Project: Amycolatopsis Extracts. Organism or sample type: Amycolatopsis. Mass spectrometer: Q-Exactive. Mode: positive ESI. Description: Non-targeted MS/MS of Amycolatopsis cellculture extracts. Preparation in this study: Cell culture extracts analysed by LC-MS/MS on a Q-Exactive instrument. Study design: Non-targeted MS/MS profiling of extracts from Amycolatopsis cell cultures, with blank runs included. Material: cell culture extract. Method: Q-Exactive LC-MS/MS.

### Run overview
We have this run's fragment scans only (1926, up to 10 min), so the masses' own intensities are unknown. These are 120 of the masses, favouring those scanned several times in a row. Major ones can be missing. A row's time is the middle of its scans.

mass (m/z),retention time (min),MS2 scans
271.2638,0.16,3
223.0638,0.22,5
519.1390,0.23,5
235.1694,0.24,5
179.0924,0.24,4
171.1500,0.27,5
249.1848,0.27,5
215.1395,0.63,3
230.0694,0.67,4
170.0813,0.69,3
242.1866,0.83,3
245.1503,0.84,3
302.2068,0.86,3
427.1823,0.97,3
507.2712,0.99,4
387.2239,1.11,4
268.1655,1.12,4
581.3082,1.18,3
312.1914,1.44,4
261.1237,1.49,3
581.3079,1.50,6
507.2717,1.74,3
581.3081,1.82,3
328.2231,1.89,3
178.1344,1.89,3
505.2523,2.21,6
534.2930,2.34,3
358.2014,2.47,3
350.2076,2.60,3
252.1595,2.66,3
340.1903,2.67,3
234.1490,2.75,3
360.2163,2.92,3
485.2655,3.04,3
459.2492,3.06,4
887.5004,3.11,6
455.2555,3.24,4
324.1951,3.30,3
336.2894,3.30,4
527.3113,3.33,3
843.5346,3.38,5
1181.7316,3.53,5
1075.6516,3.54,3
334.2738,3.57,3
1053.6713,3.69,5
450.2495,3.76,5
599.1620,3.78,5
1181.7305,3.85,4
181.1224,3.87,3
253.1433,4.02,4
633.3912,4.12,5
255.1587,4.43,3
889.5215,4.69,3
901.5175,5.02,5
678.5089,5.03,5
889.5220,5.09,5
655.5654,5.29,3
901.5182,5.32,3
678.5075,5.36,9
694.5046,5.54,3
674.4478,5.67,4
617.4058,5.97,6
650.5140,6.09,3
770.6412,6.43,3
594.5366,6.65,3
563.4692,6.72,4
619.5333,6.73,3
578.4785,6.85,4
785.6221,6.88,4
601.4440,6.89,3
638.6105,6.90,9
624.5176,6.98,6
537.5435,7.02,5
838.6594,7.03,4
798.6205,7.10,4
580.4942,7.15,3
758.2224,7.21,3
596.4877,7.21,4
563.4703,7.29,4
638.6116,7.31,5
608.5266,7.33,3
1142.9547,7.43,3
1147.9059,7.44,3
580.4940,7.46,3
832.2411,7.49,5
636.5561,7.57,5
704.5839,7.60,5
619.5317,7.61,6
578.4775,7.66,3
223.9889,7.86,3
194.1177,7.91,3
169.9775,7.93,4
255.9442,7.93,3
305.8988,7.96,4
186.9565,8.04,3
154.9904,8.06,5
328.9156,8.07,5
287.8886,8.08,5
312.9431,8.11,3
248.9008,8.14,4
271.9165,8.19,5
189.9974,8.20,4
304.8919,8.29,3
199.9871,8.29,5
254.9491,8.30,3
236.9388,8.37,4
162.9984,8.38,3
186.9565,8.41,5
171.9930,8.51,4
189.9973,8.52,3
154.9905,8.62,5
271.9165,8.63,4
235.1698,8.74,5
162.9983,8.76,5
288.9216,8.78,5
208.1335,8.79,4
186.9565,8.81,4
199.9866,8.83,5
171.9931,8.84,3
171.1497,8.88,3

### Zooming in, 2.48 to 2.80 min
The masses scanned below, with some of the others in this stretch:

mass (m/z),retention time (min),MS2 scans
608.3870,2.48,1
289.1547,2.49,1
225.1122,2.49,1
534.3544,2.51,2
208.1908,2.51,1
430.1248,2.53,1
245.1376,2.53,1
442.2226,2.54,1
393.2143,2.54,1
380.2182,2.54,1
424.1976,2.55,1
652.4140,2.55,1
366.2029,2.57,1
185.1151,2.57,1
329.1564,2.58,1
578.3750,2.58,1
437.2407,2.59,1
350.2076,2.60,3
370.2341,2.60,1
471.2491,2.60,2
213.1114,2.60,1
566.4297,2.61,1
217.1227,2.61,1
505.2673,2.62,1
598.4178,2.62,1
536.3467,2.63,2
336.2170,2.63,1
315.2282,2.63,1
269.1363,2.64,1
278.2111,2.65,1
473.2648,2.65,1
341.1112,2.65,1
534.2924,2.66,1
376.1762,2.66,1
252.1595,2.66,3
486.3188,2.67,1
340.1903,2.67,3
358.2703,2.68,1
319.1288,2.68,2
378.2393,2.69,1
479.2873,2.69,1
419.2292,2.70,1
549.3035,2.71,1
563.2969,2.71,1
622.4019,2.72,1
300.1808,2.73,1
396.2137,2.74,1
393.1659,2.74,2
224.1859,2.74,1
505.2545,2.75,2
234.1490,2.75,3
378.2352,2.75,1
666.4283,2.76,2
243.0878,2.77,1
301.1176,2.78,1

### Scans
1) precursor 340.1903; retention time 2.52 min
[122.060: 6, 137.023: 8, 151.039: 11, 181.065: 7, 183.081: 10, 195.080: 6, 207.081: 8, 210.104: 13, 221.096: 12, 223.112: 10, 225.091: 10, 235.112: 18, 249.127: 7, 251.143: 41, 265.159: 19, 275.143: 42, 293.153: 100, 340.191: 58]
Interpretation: Ion formula probably C21H26NO3+. Confidence 0.65.
Fragment ions:
340.191 = precursor
293.153 = C20H21O2+ loss of CH5NO
275.143 = C20H19O+
265.159 = C19H21O+ loss of C2H5NO2
251.143 = C18H19O+ loss of C3H7NO2
249.127 = C18H17O+ loss of C3H9NO2
235.112 = C17H15O+ loss of C4H11NO2
225.091 = C15H13O2+ loss of C6H13NO
223.112 = C16H15O+ loss of C5H11NO2
221.096 = C16H13O+ loss of C5H13NO2
210.104 = C15H14O+•
207.081 = C15H11O+ loss of C6H15NO2
195.080 = C14H11O+ loss of C7H15NO2
183.081 = C13H11O+ loss of C8H15NO2
181.065 = C13H9O+ loss of C8H17NO2
151.039 = C8H7O3+ loss of C13H19N
137.023 = C7H5O3+
122.060 = C7H8NO+

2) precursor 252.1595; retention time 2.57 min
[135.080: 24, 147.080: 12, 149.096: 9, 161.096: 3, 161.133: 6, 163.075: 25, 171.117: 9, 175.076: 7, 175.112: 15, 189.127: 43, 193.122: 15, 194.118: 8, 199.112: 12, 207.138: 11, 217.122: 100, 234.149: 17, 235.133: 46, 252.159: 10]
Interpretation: Composition C14H22NO3+; not identified further. Confidence 1.00.
Fragment ions:
252.159 = precursor
235.133 = C14H19O3+ loss of NH3
234.149 = C14H20NO2+ loss of H2O
217.122 = C14H17O2+ loss of H2O + NH3
207.138 = C13H19O2+ loss of CH3NO
199.112 = C14H15O+ loss of 2 H2O + NH3
194.118 = C11H16NO2+ loss of C3H6O
193.122 = C12H17O2+ loss of C2H5NO
189.127 = C13H17O+ loss of CH5NO2
175.112 = C12H15O+ loss of C2H7NO2
175.076 = C11H11O2+
171.117 = C13H15+
163.075 = C10H11O2+ loss of C4H11NO
161.133 = C12H17+ loss of C2H5NO3
149.096 = C10H13O+ loss of C4H9NO2
147.080 = C10H11O+ loss of C4H11NO2
135.080 = C9H11O+ loss of C5H11NO2

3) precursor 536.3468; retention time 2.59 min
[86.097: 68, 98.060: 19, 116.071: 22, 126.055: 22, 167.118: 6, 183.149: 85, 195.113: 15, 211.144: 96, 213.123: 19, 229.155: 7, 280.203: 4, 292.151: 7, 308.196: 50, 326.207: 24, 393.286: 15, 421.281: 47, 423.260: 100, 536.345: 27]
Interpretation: Ion C27H46N5O6+, likely [M+H]+ of C27H45N5O6; structure open. Confidence 1.00. Likely class: Polypeptides.
Fragment ions:
536.345 = precursor
423.260 = C21H35N4O5+ loss of C6H11NO
421.281 = C22H37N4O4+ loss of C5H9NO2
393.286 = C21H37N4O3+ loss of C6H9NO3
326.207 = C16H28N3O4+
308.196 = C16H26N3O3+
292.151 = C11H22N3O6+
229.155 = C11H21N2O3+
213.123 = C10H17N2O3+
211.144 = C11H19N2O2+
195.113 = C10H15N2O2+
183.149 = C10H19N2O+
167.118 = C9H15N2O+
126.055 = C6H8NO2+
116.071 = C5H10NO2+
98.060 = C5H8NO+
86.097 = C5H12N+

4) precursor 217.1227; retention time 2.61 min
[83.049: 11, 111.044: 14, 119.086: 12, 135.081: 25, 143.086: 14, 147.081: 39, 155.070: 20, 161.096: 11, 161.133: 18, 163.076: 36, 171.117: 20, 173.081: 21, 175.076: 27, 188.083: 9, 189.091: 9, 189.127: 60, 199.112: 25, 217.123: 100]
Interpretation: Composition C14H17O2+; not identified further. Confidence 0.99.
Fragment ions:
217.123 = precursor
199.112 = C14H15O+ loss of H2O
189.127 = C13H17O+ loss of CO
189.091 = C12H13O2+ loss of C2H4
188.083 = C12H12O2+•
175.076 = C11H11O2+ loss of C3H6
171.117 = C13H15+ loss of CH2O2
163.076 = C10H11O2+ loss of C4H6
161.133 = C12H17+ loss of C2O2
161.096 = C11H13O+ loss of C3H4O
147.081 = C10H11O+ loss of C4H6O
143.086 = C11H11+ loss of C3H6O2
135.081 = C9H11O+ loss of C5H6O
119.086 = C9H11+ loss of C5H6O2
111.044 = C6H7O2+ loss of C8H10
83.049 = C5H7O+ loss of C9H10O

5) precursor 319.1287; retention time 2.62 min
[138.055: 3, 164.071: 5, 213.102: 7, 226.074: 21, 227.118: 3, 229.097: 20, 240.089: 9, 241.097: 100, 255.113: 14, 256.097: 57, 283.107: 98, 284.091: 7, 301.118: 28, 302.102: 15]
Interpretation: Ion C16H19N2O5+, likely [M+H]+ of C16H18N2O5; structure open. Confidence 0.98.
Structure candidates for C16H18N2O5 [M+H]+, most likely first:
C=CC1=C(C)C(=O)NC1(O)C=C1NC(=O)C(CCC(=O)O)=C1C: 19%
C=CC1=C(C)C(=O)NC1=CC1(O)NC(=O)C(CCC(=O)O)=C1C: 8%
C=CC1=C(C)C(O)(C=C2NC(=O)C(CCC(=O)O)=C2C)NC1=O: 6%
not listed: 67%
Fragment ions:
302.102 = C16H16NO5+ loss of NH3
301.118 = C16H17N2O4+ loss of H2O
284.091 = C16H14NO4+ loss of H2O + NH3
283.107 = C16H15N2O3+ loss of 2 H2O
256.097 = C15H14NO3+ loss of CH5NO2
255.113 = C15H15N2O2+ loss of CH2O2 + H2O
241.097 = C14H13N2O2+ loss of C2H6O3
229.097 = C13H13N2O2+ loss of C3H6O3
226.074 = C13H10N2O2+•
213.102 = C13H13N2O+ loss of C3H6O4
164.071 = C9H10NO2+ loss of C7H9NO3

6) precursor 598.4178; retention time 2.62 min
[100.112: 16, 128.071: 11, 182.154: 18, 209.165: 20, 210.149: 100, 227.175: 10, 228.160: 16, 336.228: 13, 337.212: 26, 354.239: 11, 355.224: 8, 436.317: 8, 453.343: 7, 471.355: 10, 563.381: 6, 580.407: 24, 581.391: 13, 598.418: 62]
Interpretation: Ion C30H56N5O7+, likely [M+H]+ of C30H55N5O7; structure open. Confidence 0.89.
Fragment ions:
598.418 = precursor
581.391 = C30H53N4O7+ loss of NH3
580.407 = C30H54N5O6+ loss of H2O
563.381 = C30H51N4O6+ loss of H2O + NH3
471.355 = C24H47N4O5+ loss of C6H9NO2
453.343 = C24H45N4O4+ loss of C6H11NO3
436.317 = C24H42N3O4+ loss of C6H14N2O3
355.224 = C18H31N2O5+
354.239 = C18H32N3O4+
337.212 = C18H29N2O4+
336.228 = C18H30N3O3+
228.160 = C12H22NO3+
227.175 = C12H23N2O2+
210.149 = C12H20NO2+
209.165 = C12H21N2O+
182.154 = C11H20NO+
128.071 = C6H10NO2+
100.112 = C6H14N+

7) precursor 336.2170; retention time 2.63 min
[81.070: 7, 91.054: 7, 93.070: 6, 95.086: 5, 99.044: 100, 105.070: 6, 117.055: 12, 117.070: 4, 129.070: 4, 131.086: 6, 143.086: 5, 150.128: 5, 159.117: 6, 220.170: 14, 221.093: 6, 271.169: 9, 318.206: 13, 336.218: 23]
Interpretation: Composition C19H30NO4+; not identified further. Confidence 0.98.
Fragment ions:
336.218 = precursor
318.206 = C19H28NO3+ loss of H2O
271.169 = C18H23O2+
220.170 = C14H22NO+ loss of C5H8O3
159.117 = C12H15+ loss of C7H15NO4
150.128 = C10H16N+ loss of C9H14O4
143.086 = C11H11+ loss of C8H19NO4
131.086 = C10H11+
129.070 = C10H9+
117.070 = C9H9+
117.055 = C5H9O3+
105.070 = C8H9+
99.044 = C5H7O2+
95.086 = C7H11+
93.070 = C7H9+
91.054 = C7H7+
81.070 = C6H9+

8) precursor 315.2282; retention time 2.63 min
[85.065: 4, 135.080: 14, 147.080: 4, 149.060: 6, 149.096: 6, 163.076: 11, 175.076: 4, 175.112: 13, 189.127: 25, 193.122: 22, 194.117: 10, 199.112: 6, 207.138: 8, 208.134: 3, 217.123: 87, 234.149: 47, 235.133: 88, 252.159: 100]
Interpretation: Tentative formulas, best first: C16H31N2O4+, score 0.42.

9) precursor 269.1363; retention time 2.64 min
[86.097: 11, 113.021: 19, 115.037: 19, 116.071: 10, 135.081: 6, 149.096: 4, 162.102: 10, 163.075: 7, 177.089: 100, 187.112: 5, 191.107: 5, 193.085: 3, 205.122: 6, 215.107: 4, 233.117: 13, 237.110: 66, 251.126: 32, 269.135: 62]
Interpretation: Mass differences fit H2O to 251.126, CH4O to 237.110. Low-mass fragments fit 116.071 C5H10NO2+, 86.097 C5H12N+.

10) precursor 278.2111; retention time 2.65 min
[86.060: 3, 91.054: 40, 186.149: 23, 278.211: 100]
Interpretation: Ion C17H28NO2+, likely [M+H]+ of C17H27NO2; structure open. Confidence 0.93.
Structure candidates for C17H27NO2 [M+H]+, most likely first:
1-(3,5-dimethylpiperidin-1-yl)-3-phenylmethoxypropan-2-ol, CC1CC(C)CN(CC(O)COCc2ccccc2)C1: 11%
not listed: 89%
Fragment ions:
278.211 = precursor
186.149 = C10H20NO2+ loss of C7H8
91.054 = C7H7+ loss of C10H21NO2
86.060 = C4H8NO+ loss of C13H20O

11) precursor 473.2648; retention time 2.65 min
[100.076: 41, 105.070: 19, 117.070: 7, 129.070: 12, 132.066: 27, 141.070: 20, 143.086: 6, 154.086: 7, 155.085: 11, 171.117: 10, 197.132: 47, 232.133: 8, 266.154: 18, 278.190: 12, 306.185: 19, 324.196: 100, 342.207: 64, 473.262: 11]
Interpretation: Ion C26H37N2O6+, likely [M+H]+ of C26H36N2O6; structure open. Confidence 0.79. Likely class: Organooxygen compounds.
Structure candidates for C26H36N2O6 [M+H]+, most likely first:
Macrotermycin A, CC1C=CC=CC=CC=CC=CC(OC2OCC(O)C(O)C2N)C(C)(O)C=CC=CC(=O)NC1: 10%
Macrotermycin B, CC1C=CC=CC2C=CC3C=CC(OC4OCC(O)C(O)C4N)C4(C)OC(CC(=O)NC1)C2C34: 8%
not listed: 82%
Fragment ions:
473.262 = precursor
342.207 = C21H28NO3+ loss of C5H9NO3
324.196 = C21H26NO2+ loss of C5H11NO4
306.185 = C21H24NO+ loss of C5H13NO5
278.190 = C20H24N+ loss of C6H13NO6
266.154 = C18H20NO+
232.133 = C14H18NO2+
197.132 = C15H17+
171.117 = C13H15+
155.085 = C12H11+
154.086 = C8H12NO2+
143.086 = C11H11+
141.070 = C11H9+
132.066 = C5H10NO3+
129.070 = C10H9+
117.070 = C9H9+
105.070 = C8H9+
100.076 = C5H10NO+

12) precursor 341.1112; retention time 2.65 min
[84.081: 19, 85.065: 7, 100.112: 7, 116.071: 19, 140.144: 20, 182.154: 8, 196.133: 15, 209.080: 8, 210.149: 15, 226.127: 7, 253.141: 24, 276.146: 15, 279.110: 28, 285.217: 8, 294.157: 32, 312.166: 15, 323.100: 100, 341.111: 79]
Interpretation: Comes out with scan 5, and the two masses fit one molecule, C16H18N2O5, as [M+H]+ there and [M+Na]+ here. That would make the ion C16H18N2NaO5+.
Fragment ions:
341.111 = precursor
323.100 = C16H16N2NaO4+ loss of H2O
279.110 = C15H16N2NaO2+ loss of CH2O3
209.080 = C11H13O4+ loss of C5H5N2NaO
116.071 = C5H10NO2+
100.112 = C6H14N+
85.065 = C5H9O+
84.081 = C5H10N+

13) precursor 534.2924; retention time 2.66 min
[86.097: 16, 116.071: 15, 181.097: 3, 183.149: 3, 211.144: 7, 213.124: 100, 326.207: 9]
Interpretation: Ion C26H40N5O7+, likely [M+H]+ of C26H39N5O7; structure open. Confidence 0.94.
Fragment ions:
326.207 = C16H28N3O4+
213.124 = C10H17N2O3+
211.144 = C11H19N2O2+
116.071 = C5H10NO2+
86.097 = C5H12N+

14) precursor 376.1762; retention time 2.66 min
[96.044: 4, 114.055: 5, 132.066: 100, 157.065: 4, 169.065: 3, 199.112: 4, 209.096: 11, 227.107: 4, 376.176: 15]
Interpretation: Ion formula probably C20H26NO6+. Confidence 0.64.
Fragment ions:
376.176 = precursor
209.096 = C15H13O+ loss of C5H13NO5
132.066 = C5H10NO3+
114.055 = C5H8NO2+
96.044 = C5H6NO+

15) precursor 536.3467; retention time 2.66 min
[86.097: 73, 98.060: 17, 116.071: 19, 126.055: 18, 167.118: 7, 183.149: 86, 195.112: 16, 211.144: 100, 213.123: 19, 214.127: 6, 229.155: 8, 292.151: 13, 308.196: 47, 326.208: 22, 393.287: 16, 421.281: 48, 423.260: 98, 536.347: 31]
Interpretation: Ion C27H46N5O6+, likely [M+H]+ of C27H45N5O6; structure open. Confidence 1.00. Likely class: Polypeptides.
Fragment ions:
536.347 = precursor
423.260 = C21H35N4O5+ loss of C6H11NO
421.281 = C22H37N4O4+ loss of C5H9NO2
393.287 = C21H37N4O3+ loss of C6H9NO3
326.208 = C16H28N3O4+
308.196 = C16H26N3O3+
292.151 = C11H22N3O6+
229.155 = C11H21N2O3+
213.123 = C10H17N2O3+
211.144 = C11H19N2O2+
195.112 = C10H15N2O2+
183.149 = C10H19N2O+
167.118 = C9H15N2O+
126.055 = C6H8NO2+
116.071 = C5H10NO2+
98.060 = C5H8NO+
86.097 = C5H12N+

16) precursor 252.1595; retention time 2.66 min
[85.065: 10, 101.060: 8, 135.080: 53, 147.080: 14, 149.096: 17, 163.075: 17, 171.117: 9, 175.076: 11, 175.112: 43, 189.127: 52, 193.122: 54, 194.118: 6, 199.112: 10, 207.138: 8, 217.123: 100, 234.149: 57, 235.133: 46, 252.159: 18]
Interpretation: Composition C14H22NO3+; not identified further. Confidence 1.00.
Fragment ions:
252.159 = precursor
235.133 = C14H19O3+ loss of NH3
234.149 = C14H20NO2+ loss of H2O
217.123 = C14H17O2+ loss of H2O + NH3
207.138 = C13H19O2+ loss of CH3NO
199.112 = C14H15O+ loss of 2 H2O + NH3
194.118 = C11H16NO2+ loss of C3H6O
193.122 = C12H17O2+ loss of C2H5NO
189.127 = C13H17O+ loss of CH5NO2
175.112 = C12H15O+ loss of C2H7NO2
175.076 = C11H11O2+
171.117 = C13H15+
163.075 = C10H11O2+ loss of C4H11NO
149.096 = C10H13O+ loss of C4H9NO2
147.080 = C10H11O+ loss of C4H11NO2
135.080 = C9H11O+ loss of C5H11NO2
101.060 = C5H9O2+ loss of C9H13NO
85.065 = C5H9O+ loss of C9H13NO2

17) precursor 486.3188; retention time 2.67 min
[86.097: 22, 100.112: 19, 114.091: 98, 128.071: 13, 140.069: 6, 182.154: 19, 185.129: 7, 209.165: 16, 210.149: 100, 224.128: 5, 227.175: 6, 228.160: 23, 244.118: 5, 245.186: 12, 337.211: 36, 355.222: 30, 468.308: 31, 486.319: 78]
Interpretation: [M+H]+ of C24H43N3O7; a weak lead is O=C(O)CCCCCNC(=O)CCCCCNC(=O)CCCCCNC(=O)CCCCC(=O)O or something close to it. Confidence 0.51. Likely class: Carboxylic acids and derivatives.
Structure candidates for C24H43N3O7 [M+H]+, most likely first:
O=C(O)CCCCCNC(=O)CCCCCNC(=O)CCCCCNC(=O)CCCCC(=O)O: 18%
not listed: 82%
Fragment ions:
486.319 = precursor
468.308 = C24H42N3O6+ loss of H2O
355.222 = C18H31N2O5+ loss of C6H13NO2
337.211 = C18H29N2O4+ loss of C6H15NO3
245.186 = C12H25N2O3+
244.118 = C11H18NO5+
228.160 = C12H22NO3+
227.175 = C12H23N2O2+
224.128 = C12H18NO3+
210.149 = C12H20NO2+
209.165 = C12H21N2O+
185.129 = C9H17N2O2+
182.154 = C11H20NO+
128.071 = C6H10NO2+
114.091 = C6H12NO+
100.112 = C6H14N+
86.097 = C5H12N+

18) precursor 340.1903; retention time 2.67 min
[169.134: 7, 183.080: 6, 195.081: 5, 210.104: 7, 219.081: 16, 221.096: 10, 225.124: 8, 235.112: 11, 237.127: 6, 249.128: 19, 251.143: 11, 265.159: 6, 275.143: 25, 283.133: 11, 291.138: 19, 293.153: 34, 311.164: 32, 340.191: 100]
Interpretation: Ion formula probably C21H26NO3+. Confidence 0.65.
Fragment ions:
340.191 = precursor
311.164 = C20H23O3+ loss of CH3N
293.153 = C20H21O2+ loss of CH5NO
291.138 = C20H19O2+
283.133 = C18H19O3+ loss of C3H7N
275.143 = C20H19O+
265.159 = C19H21O+ loss of C2H5NO2
251.143 = C18H19O+ loss of C3H7NO2
249.128 = C18H17O+ loss of C3H9NO2
237.127 = C17H17O+ loss of C4H9NO2
235.112 = C17H15O+ loss of C4H11NO2
221.096 = C16H13O+ loss of C5H13NO2
210.104 = C15H14O+•
195.081 = C14H11O+ loss of C7H15NO2
183.080 = C13H11O+ loss of C8H15NO2

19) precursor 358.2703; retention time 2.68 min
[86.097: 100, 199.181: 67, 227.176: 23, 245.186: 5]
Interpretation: Ion C18H36N3O4+, likely [M+H]+ of C18H35N3O4; structure open. Confidence 0.99.
Structure candidates for C18H35N3O4 [M+H]+, most likely first:
Leu-leu-leu, CC(C)CC(N)C(=O)NC(CC(C)C)C(=O)NC(CC(C)C)C(=O)O: 15%
Ile-Ile-Ile, CCC(C)C(N)C(=O)NC(C(=O)NC(C(=O)O)C(C)CC)C(C)CC: 4%
not listed: 81%
Fragment ions:
245.186 = C12H25N2O3+ loss of C6H11NO
227.176 = C12H23N2O2+ loss of C6H13NO2
199.181 = C11H23N2O+ loss of C7H13NO3
86.097 = C5H12N+

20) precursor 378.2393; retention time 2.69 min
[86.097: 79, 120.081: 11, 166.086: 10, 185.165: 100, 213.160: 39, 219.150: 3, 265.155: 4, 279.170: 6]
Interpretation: [M+H]+ of C20H31N3O4; a weak lead is Ile-Val-Phe, CCC(C)C(N)C(=O)NC(C(=O)NC(Cc1ccccc1)C(=O)O)C(C)C or something close to it. Confidence 0.52. Likely class: Polypeptides.
Structure candidates for C20H31N3O4 [M+H]+, most likely first:
Ile-Val-Phe, CCC(C)C(N)C(=O)NC(C(=O)NC(Cc1ccccc1)C(=O)O)C(C)C: 13%
Leu-Val-Phe, CC(C)CC(N)C(=O)NC(C(=O)NC(Cc1ccccc1)C(=O)O)C(C)C: 10%
Val-Leu-Phe, CC(C)CC(NC(=O)C(N)C(C)C)C(=O)NC(Cc1ccccc1)C(=O)O: 7%
Val-Ile-Phe, CCC(C)C(NC(=O)C(N)C(C)C)C(=O)NC(Cc1ccccc1)C(=O)O: 6%
not listed: 64%
Fragment ions:
279.170 = C15H23N2O3+ loss of C5H9NO
213.160 = C11H21N2O2+ loss of C9H11NO2
185.165 = C10H21N2O+ loss of C10H11NO3
166.086 = C9H12NO2+
120.081 = C8H10N+
86.097 = C5H12N+

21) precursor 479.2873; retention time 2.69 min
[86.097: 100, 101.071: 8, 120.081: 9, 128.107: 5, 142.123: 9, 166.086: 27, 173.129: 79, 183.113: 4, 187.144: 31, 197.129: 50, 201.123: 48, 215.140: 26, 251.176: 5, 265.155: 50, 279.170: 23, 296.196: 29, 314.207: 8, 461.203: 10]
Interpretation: Ion C24H39N4O6+, likely [M+H]+ of C24H38N4O6; structure open. Confidence 0.98. Likely class: Polypeptides.
Fragment ions:
314.207 = C15H28N3O4+ loss of C9H11NO2
296.196 = C15H26N3O3+ loss of C9H13NO3
279.170 = C15H23N2O3+
265.155 = C14H21N2O3+
251.176 = C14H23N2O2+
215.140 = C10H19N2O3+
201.123 = C9H17N2O3+
197.129 = C10H17N2O2+
187.144 = C9H19N2O2+
183.113 = C9H15N2O2+
173.129 = C8H17N2O2+
166.086 = C9H12NO2+
142.123 = C8H16NO+
128.107 = C7H14NO+
120.081 = C8H10N+
101.071 = C4H9N2O+
86.097 = C5H12N+

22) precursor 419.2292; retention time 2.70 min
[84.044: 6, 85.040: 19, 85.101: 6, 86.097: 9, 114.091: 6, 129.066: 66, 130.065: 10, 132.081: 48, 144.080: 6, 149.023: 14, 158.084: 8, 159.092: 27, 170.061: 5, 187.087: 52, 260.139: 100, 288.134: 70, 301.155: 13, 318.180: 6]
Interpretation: [M+H]+ of C21H30N4O5; a weak lead is CCC(C)C(NC(=O)C(Cc1c[nH]c2ccccc12)NC(=O)C(N)C(C)O)C(=O)O or something close to it. Confidence 0.52. Likely class: Polypeptides.
Fragment ions:
318.180 = C17H24N3O3+ loss of C4H7NO2
301.155 = C17H21N2O3+ loss of C4H10N2O2
288.134 = C15H18N3O3+ loss of C6H13NO2
260.139 = C14H18N3O2+ loss of C7H13NO3
187.087 = C11H11N2O+
170.061 = C11H8NO+
159.092 = C10H11N2+
149.023 = C8H5O3+
144.080 = C10H10N+
132.081 = C9H10N+
130.065 = C9H8N+
129.066 = C5H9N2O2+
114.091 = C6H12NO+
86.097 = C5H12N+
85.101 = C6H13+
85.040 = C3H5N2O+
84.044 = C4H6NO+

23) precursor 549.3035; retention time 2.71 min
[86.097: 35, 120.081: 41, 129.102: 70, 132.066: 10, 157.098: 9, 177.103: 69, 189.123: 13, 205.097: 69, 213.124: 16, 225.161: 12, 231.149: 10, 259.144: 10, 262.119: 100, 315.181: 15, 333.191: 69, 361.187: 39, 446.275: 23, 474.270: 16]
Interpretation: Mass differences fit C2H5NO2 to 474.270. Low-mass fragments fit 132.066 C5H10NO3+, 120.081 C8H10N+, 86.097 C5H12N+.

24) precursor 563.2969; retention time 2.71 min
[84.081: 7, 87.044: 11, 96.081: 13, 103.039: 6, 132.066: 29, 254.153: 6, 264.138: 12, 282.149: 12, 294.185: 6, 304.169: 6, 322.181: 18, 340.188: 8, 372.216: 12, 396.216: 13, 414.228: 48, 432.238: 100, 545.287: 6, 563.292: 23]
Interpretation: Ion formula probably C29H43N2O9+. Confidence 0.80.
Fragment ions:
563.292 = precursor
545.287 = C29H41N2O8+ loss of H2O
432.238 = C24H34NO6+ loss of C5H9NO3
414.228 = C24H32NO5+ loss of C5H11NO4
396.216 = C24H30NO4+ loss of C5H13NO5
372.216 = C22H30NO4+ loss of C7H13NO5
322.181 = C21H24NO2+
304.169 = C21H22NO+
294.185 = C20H24NO+
282.149 = C18H20NO2+
264.138 = C18H18NO+
254.153 = C17H20NO+
132.066 = C5H10NO3+
103.039 = C4H7O3+
96.081 = C6H10N+
87.044 = C4H7O2+
84.081 = C5H10N+

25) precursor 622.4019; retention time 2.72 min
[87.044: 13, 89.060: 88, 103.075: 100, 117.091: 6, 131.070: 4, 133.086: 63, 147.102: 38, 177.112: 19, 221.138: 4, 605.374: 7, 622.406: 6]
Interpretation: Tentatively COCCOCCOCCOCCOCCOCCOCCOCCOCCOCCOCCOCCOCCO (C27H56O14, [M+NH4]+). Confidence 0.65. Likely class: Organooxygen compounds.
Structure candidates for C27H56O14 [M+NH4]+, most likely first:
COCCOCCOCCOCCOCCOCCOCCOCCOCCOCCOCCOCCOCCO: 65%
not listed: 35%
Fragment ions:
622.406 = precursor
605.374 = C27H57O14+ loss of NH3
177.112 = C8H17O4+
147.102 = C7H15O3+
133.086 = C6H13O3+
131.070 = C6H11O3+
117.091 = C6H13O2+
103.075 = C5H11O2+
89.060 = C4H9O2+
87.044 = C4H7O2+

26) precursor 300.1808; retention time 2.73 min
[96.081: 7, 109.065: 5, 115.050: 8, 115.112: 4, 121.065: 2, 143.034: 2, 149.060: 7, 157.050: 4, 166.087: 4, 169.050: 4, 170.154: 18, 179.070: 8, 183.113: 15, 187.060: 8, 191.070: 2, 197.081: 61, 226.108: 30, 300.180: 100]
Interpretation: Composition C15H26NO5+; not identified further. Confidence 0.91.
Fragment ions:
300.180 = precursor
226.108 = C11H16NO4+ loss of C4H10O
197.081 = C10H13O4+ loss of C5H13NO
187.060 = C8H11O5+ loss of C7H15N
170.154 = C10H20NO+ loss of C5H6O4
169.050 = C8H9O4+ loss of C7H17NO
166.087 = C9H12NO2+ loss of C6H14O3
157.050 = C7H9O4+ loss of C8H17NO
149.060 = C9H9O2+
115.112 = C7H15O+ loss of C8H11NO4
109.065 = C7H9O+ loss of C8H17NO4
96.081 = C6H10N+

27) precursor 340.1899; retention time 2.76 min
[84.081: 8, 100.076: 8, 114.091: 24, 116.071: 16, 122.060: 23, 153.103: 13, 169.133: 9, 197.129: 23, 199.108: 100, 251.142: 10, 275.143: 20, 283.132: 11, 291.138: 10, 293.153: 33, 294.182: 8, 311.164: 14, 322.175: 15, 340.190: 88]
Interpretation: Low-mass fragments fit 153.103 C8H13N2O+, 116.071 C5H10NO2+, 84.081 C5H10N+.

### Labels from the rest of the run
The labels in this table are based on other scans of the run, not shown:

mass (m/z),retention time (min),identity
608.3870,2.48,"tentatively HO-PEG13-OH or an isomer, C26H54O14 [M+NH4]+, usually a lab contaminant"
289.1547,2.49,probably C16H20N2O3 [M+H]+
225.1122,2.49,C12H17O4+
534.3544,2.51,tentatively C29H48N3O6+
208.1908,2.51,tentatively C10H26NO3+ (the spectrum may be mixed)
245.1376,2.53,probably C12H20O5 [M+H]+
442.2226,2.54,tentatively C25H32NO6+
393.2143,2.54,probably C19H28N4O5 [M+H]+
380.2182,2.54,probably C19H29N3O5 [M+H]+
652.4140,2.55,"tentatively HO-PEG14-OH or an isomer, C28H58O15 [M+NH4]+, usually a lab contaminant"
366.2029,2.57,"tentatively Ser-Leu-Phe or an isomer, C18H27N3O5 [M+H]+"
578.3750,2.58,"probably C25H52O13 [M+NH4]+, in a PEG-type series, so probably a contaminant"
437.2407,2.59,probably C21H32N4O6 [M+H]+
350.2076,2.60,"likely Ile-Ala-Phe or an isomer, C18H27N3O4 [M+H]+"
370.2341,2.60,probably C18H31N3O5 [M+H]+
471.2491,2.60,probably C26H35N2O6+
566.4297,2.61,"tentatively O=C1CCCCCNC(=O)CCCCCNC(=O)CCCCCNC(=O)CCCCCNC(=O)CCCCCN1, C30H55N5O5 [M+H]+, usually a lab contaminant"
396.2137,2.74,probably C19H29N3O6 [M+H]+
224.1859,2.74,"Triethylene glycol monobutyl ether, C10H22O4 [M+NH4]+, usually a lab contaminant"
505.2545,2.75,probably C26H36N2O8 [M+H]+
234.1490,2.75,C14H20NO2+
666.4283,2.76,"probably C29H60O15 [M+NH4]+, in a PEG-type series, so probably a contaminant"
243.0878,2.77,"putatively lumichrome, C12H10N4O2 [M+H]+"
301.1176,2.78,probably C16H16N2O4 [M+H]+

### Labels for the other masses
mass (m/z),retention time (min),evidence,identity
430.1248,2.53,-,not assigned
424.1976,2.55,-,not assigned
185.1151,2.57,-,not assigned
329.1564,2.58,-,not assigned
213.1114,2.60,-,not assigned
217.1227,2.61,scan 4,C14H17O2+
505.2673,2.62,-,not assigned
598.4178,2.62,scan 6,probably C30H55N5O7 [M+H]+
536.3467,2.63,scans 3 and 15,probably C27H45N5O6 [M+H]+
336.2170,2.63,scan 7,C19H30NO4+
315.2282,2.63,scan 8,not assigned
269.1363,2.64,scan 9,not assigned
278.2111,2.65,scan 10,probably C17H27NO2 [M+H]+
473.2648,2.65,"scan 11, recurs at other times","probably C26H36N2O6 [M+H]+ (perhaps background, or a peak's tail)"
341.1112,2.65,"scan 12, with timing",probably [M+Na]+ of the molecule that gives 319.1288 (C16H18N2O5)
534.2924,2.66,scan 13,probably C26H39N5O7 [M+H]+
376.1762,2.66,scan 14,tentatively C20H26NO6+
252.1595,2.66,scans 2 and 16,C14H22NO3+
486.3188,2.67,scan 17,"tentatively O=C(O)CCCCCNC(=O)CCCCCNC(=O)CCCCCNC(=O)CCCCC(=O)O or an isomer, C24H43N3O7 [M+H]+, usually a lab contaminant"
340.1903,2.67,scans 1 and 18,tentatively C21H26NO3+
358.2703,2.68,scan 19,probably C18H35N3O4 [M+H]+
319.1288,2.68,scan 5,probably C16H18N2O5 [M+H]+
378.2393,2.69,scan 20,"tentatively Ile-Val-Phe or an isomer, C20H31N3O4 [M+H]+"
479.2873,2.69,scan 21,probably C24H38N4O6 [M+H]+
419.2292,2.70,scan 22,"tentatively CCC(C)C(NC(=O)C(Cc1c[nH]c2ccccc12)NC(=O)C(N)C(C)O)C(=O)O or an isomer, C21H30N4O5 [M+H]+"
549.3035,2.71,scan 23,not assigned
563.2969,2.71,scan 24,tentatively C29H43N2O9+
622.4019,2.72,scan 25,"tentatively COCCOCCOCCOCCOCCOCCOCCOCCOCCOCCOCCOCCOCCO, C27H56O14 [M+NH4]+, usually a lab contaminant"
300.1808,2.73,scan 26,C15H26NO5+
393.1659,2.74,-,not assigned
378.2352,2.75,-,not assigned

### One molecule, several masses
- At 2.68 min, 2 masses probably come from one molecule, C16H18N2O5: 319.1288 [M+H]+ and 341.1112 [M+Na]+.